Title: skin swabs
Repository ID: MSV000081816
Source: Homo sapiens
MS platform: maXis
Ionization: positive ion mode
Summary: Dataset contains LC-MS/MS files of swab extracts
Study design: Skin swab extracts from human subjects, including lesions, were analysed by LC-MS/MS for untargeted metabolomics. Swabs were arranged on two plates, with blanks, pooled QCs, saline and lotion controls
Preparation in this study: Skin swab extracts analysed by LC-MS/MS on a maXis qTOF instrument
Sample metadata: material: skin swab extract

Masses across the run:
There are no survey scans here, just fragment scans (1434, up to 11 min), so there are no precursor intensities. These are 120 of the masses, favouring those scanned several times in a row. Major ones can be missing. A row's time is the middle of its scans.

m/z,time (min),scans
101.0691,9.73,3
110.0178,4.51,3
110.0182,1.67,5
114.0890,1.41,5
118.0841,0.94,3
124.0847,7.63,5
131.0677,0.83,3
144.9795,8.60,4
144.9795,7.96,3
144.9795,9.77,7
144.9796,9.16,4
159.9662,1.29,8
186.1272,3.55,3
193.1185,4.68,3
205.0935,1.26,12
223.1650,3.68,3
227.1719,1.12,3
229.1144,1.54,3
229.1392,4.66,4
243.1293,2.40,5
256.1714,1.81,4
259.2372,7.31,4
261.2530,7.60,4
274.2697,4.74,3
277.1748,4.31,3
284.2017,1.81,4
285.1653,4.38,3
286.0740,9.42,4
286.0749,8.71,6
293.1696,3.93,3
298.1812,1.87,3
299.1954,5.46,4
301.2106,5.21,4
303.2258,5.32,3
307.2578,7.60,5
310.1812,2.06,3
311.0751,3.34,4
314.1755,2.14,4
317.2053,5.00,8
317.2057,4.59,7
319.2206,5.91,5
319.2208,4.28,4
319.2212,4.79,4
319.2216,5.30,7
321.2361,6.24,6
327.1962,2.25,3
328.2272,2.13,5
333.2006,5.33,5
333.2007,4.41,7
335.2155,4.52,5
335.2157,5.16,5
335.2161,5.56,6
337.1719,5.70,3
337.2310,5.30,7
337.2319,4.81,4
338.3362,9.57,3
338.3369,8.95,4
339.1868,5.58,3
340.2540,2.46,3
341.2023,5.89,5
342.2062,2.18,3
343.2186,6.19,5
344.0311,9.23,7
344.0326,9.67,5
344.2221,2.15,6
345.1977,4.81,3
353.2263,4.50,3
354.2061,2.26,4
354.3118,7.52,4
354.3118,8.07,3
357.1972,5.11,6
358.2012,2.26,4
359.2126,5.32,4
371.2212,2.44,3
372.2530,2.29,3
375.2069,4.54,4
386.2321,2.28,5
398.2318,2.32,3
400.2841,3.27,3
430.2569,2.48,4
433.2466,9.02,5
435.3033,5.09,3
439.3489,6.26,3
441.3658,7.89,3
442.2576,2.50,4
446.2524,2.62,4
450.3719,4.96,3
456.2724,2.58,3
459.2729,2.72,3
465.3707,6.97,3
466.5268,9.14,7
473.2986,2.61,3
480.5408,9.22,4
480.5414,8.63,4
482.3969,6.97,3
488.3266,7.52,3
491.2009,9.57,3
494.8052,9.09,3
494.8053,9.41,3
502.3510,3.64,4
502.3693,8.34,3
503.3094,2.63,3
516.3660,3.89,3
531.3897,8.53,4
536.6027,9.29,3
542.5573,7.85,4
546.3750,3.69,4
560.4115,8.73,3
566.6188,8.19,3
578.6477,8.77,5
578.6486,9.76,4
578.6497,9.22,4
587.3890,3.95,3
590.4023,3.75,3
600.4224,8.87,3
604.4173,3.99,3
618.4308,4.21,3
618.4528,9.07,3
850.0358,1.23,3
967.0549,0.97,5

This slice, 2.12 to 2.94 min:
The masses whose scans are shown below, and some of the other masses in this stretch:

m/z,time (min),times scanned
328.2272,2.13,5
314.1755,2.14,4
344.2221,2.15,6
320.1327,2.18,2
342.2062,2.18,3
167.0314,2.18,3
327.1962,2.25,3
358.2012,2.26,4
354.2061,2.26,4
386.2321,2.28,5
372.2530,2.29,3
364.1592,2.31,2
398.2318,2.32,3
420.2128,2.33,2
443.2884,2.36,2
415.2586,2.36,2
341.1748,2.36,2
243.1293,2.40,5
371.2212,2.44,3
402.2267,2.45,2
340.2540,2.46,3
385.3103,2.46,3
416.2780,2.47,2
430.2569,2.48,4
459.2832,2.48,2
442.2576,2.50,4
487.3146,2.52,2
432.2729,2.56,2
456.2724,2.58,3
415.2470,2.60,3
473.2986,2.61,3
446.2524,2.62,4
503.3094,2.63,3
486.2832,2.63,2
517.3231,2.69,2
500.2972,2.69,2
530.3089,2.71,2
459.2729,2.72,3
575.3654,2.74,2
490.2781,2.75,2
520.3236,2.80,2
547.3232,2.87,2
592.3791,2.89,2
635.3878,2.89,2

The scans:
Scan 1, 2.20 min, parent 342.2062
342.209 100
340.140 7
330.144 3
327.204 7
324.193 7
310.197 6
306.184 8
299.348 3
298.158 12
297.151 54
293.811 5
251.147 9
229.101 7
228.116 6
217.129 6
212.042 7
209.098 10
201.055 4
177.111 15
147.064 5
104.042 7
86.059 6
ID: Mass differences fit H2O to 324.193, 2 H2O to 306.184, C2H7N to 297.151. Tentative formulas, best first: C21H28NO3+ 0.83. The first would be C21H27NO3 as [M+H]+. Under C21H28NO3+: peaks explained: 324.193 C21H26NO2+, 306.184 C21H24NO+, 297.151 C19H21O3+, 229.101 C18H13+, 209.098 C15H13O+, 201.055 C12H9O3+, 86.059 C4H8NO+.

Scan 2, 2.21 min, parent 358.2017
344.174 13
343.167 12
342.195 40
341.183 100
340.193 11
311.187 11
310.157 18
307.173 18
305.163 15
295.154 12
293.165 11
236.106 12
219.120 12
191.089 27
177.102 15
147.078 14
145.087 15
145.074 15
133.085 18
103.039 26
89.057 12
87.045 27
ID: Ion formula probably C21H28NO4+. This scan alone may not settle the call. Some main peaks are unassigned, so the spectrum may be mixed.

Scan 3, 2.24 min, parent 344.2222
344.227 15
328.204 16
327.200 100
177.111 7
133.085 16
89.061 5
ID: Tentative formulas, best first: C18H34NO3S+ 0.08.

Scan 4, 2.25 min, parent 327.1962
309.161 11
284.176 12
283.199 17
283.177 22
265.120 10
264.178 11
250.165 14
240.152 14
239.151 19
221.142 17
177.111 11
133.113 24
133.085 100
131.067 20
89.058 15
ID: Ion formula probably C18H31O3S+. This scan alone may not settle the call.

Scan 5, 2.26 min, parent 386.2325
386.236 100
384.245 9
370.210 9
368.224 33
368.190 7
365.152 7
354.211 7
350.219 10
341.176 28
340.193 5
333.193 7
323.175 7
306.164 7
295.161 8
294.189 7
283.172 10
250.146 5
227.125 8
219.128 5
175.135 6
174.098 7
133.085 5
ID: Mass differences fit H2O to 368.224, C2H7N to 341.176, C2H6O to 340.193. Tentative formulas, best first: C20H36NO4S+ 0.10.

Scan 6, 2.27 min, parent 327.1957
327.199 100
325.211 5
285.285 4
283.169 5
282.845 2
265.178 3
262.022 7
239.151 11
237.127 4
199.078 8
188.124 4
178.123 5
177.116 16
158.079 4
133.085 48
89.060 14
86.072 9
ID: Tentatively Dodecylbenzenesulfonic acid, CCCCCCCCCCCCc1ccc(S(=O)(=O)O)cc1 or a related isomer (C18H30O3S, [M+H]+). (p = 0.53). Likely class: Benzene and substituted derivatives. This scan alone may not settle the call.
Candidates for C18H30O3S [M+H]+, with the chance of each: 27% Dodecylbenzenesulfonic acid, CCCCCCCCCCCCc1ccc(S(=O)(=O)O)cc1; 73% other
Peaks: 327.199 C18H31O3S+ (precursor); 283.169 C16H27O2S+ (loss of C2H4O); 265.178 C16H25O3+ (loss of C2H6S); 199.078 C10H15O2S+

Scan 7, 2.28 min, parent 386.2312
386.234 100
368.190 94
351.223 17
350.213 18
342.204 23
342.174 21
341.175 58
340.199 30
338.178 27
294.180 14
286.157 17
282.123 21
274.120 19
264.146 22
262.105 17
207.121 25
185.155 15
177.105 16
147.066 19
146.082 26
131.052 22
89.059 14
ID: Mass differences fit 2 H2O to 350.213, C2H7N to 341.175. Small ions: 89.059 C4H9O2+. Commonly read as 89.059 (polyethylene glycol unit), though other structures fit.

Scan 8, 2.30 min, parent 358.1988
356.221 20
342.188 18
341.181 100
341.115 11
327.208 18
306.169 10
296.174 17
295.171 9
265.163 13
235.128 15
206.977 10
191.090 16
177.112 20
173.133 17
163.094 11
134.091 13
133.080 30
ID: Ion formula probably C21H28NO4+. This scan alone may not settle the call. Some main peaks are unassigned, so the spectrum may be mixed.

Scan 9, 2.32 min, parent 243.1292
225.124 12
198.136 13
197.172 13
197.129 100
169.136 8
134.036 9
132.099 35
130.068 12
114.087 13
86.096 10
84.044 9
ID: Mass differences fit C5H7NO3 to 114.087. Small ions: 86.096 C5H12N+.

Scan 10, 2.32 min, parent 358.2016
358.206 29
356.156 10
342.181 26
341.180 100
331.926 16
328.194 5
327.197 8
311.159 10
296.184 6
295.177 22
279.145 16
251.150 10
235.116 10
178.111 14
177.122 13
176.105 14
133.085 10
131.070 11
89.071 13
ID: Ion formula probably C21H28NO4+. This scan alone may not settle the call.

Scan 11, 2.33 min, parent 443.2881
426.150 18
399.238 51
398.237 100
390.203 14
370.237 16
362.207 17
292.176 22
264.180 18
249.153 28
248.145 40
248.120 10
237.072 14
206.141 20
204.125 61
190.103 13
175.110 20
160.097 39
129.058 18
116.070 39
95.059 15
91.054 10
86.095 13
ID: Small ions: 116.070 C5H10NO2+, 86.095 C5H12N+.

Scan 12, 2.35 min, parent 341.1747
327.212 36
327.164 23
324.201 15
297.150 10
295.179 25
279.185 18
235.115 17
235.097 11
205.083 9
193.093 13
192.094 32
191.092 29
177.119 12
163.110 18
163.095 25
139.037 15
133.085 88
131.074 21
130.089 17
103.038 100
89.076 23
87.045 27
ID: Ion formula probably C21H25O4+. This ion alone may not settle the call. (p = 0.58).
Peaks: 297.150 C19H21O3+ (loss of C2H4O); 235.097 C13H15O4+; 163.095 C7H15O4+; 139.037 C7H7O3+; 103.038 C4H7O3+; 87.045 C4H7O2+

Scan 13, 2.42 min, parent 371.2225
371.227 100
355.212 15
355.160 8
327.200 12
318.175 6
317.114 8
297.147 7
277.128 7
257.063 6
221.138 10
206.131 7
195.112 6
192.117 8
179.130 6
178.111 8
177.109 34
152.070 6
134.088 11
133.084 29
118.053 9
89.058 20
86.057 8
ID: Ion formula probably C16H35O9+. This scan alone may not settle the call.

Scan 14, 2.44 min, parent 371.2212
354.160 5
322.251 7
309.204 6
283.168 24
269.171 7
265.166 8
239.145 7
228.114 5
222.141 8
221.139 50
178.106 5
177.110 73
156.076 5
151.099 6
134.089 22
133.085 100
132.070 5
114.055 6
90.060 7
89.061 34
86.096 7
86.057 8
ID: Small ions: 89.061 C4H9O2+, 86.096 C5H12N+. Commonly read as 89.061 (polyethylene glycol unit), though other structures fit.

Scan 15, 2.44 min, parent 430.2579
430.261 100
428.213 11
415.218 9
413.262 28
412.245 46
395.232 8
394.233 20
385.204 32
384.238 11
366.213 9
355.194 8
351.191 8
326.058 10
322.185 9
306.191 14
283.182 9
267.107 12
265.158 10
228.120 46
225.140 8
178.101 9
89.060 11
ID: Mass differences fit H2O to 412.245. Small ions: 89.060 C4H9O2+. Commonly read as 89.060 (polyethylene glycol unit), though other structures fit.

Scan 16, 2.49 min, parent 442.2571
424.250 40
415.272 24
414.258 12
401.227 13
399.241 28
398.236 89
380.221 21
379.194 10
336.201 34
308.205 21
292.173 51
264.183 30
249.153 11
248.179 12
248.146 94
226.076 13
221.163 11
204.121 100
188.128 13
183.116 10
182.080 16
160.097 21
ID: Mass differences fit H2O to 424.250. Tentative formulas, best first: C23H40NO5S+ 0.12.

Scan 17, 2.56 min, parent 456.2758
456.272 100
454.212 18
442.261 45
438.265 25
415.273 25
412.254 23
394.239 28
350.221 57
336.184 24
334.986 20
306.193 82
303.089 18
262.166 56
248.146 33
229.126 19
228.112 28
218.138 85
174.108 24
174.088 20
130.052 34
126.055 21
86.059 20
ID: Mass differences fit H2O to 438.265. Small ions: 86.059 C4H8NO+.

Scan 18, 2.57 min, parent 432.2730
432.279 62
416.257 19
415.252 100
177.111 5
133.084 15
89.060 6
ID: Small ions: 89.060 C4H9O2+. Tentative formulas, best first: C25H38NO5+ 0.48.

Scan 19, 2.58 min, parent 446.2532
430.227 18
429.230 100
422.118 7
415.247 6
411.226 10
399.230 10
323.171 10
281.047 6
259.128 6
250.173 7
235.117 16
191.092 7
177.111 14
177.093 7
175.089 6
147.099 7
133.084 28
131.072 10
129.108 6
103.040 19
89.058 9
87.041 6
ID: Mass differences fit NH3 to 429.230. Small ions: 89.058 C4H9O2+.

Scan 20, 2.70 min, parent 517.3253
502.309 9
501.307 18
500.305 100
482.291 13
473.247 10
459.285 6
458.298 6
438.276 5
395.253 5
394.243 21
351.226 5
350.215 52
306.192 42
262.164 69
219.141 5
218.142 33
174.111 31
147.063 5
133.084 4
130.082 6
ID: Mass differences fit H2O + NH3 to 482.291. Tentative formulas, best first: C29H45N2O6+ 0.11.

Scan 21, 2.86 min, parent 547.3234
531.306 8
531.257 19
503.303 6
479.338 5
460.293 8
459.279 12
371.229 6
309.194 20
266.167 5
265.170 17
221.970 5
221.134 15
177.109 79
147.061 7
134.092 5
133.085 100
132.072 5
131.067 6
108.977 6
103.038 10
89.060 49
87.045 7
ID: Small ions: 103.038 C4H7O3+, 89.060 C4H9O2+, 87.045 C4H7O2+. Commonly read as 89.060 (polyethylene glycol unit), though other structures fit.

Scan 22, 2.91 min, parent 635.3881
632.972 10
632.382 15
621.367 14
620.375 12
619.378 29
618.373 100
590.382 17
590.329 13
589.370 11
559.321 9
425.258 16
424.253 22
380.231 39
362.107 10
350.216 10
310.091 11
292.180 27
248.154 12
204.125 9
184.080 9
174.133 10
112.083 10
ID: Ion formula probably C28H59O15+. This scan alone may not settle the call. Some main peaks are unassigned, so the spectrum may be mixed.

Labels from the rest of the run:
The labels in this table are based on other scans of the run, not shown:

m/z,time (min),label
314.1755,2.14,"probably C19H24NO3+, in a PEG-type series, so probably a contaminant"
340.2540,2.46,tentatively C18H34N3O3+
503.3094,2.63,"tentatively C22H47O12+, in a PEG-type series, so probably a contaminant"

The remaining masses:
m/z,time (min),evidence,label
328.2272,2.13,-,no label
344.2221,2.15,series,"likely a PEG-type polymer or detergent, one of a series 44.026 Da apart in neutral mass"
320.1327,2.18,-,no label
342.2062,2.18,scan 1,no label
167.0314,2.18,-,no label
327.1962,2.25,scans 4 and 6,"tentatively Dodecylbenzenesulfonic acid or an isomer, C18H30O3S [M+H]+, usually a lab contaminant"
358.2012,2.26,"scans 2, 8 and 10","tentatively C21H28NO4+ (the spectrum may be mixed), in a PEG-type series, so probably a contaminant"
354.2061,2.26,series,"likely a PEG-type polymer or detergent, one of a series 44.026 Da apart in neutral mass"
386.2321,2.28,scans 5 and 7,no label
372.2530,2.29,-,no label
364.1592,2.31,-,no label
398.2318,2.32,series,"likely a PEG-type polymer or detergent, one of a series 44.026 Da apart in neutral mass"
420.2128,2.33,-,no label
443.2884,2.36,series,"likely a PEG-type polymer or detergent, one of a series 44.026 Da apart in neutral mass"
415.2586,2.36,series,"likely a PEG-type polymer or detergent, one of a series 44.026 Da apart in neutral mass"
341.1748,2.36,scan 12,tentatively C21H25O4+
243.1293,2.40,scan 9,no label
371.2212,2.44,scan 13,"tentatively C16H35O9+, in a PEG-type series, so probably a contaminant"
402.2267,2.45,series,"likely a PEG-type polymer or detergent, one of a series 44.026 Da apart in neutral mass"
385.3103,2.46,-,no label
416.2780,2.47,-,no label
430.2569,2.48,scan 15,no label
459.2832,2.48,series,"likely a PEG-type polymer or detergent, one of a series 44.026 Da apart in neutral mass"
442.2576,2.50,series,"likely a PEG-type polymer or detergent, one of a series 44.026 Da apart in neutral mass"
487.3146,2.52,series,"likely a PEG-type polymer or detergent, one of a series 44.026 Da apart in neutral mass"
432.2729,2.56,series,"likely a PEG-type polymer or detergent, one of a series 44.026 Da apart in neutral mass"
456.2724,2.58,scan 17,no label
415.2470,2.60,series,"likely a PEG-type polymer or detergent, one of a series 44.026 Da apart in neutral mass"
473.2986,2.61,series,"likely a PEG-type polymer or detergent, one of a series 44.026 Da apart in neutral mass"
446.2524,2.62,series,"likely a PEG-type polymer or detergent, one of a series 44.026 Da apart in neutral mass"
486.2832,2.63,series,"likely a PEG-type polymer or detergent, one of a series 44.026 Da apart in neutral mass"
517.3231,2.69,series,"likely a PEG-type polymer or detergent, one of a series 44.026 Da apart in neutral mass"
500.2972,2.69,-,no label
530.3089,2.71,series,"likely a PEG-type polymer or detergent, one of a series 44.026 Da apart in neutral mass"
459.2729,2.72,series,"likely a PEG-type polymer or detergent, one of a series 44.026 Da apart in neutral mass"
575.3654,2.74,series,"likely a PEG-type polymer or detergent, one of a series 44.026 Da apart in neutral mass"
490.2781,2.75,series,"likely a PEG-type polymer or detergent, one of a series 44.026 Da apart in neutral mass"
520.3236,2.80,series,"likely a PEG-type polymer or detergent, one of a series 44.026 Da apart in neutral mass"
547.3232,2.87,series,"likely a PEG-type polymer or detergent, one of a series 44.026 Da apart in neutral mass"
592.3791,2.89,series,"likely a PEG-type polymer or detergent, one of a series 44.026 Da apart in neutral mass"
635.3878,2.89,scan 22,tentatively C28H59O15+ (the spectrum may be mixed)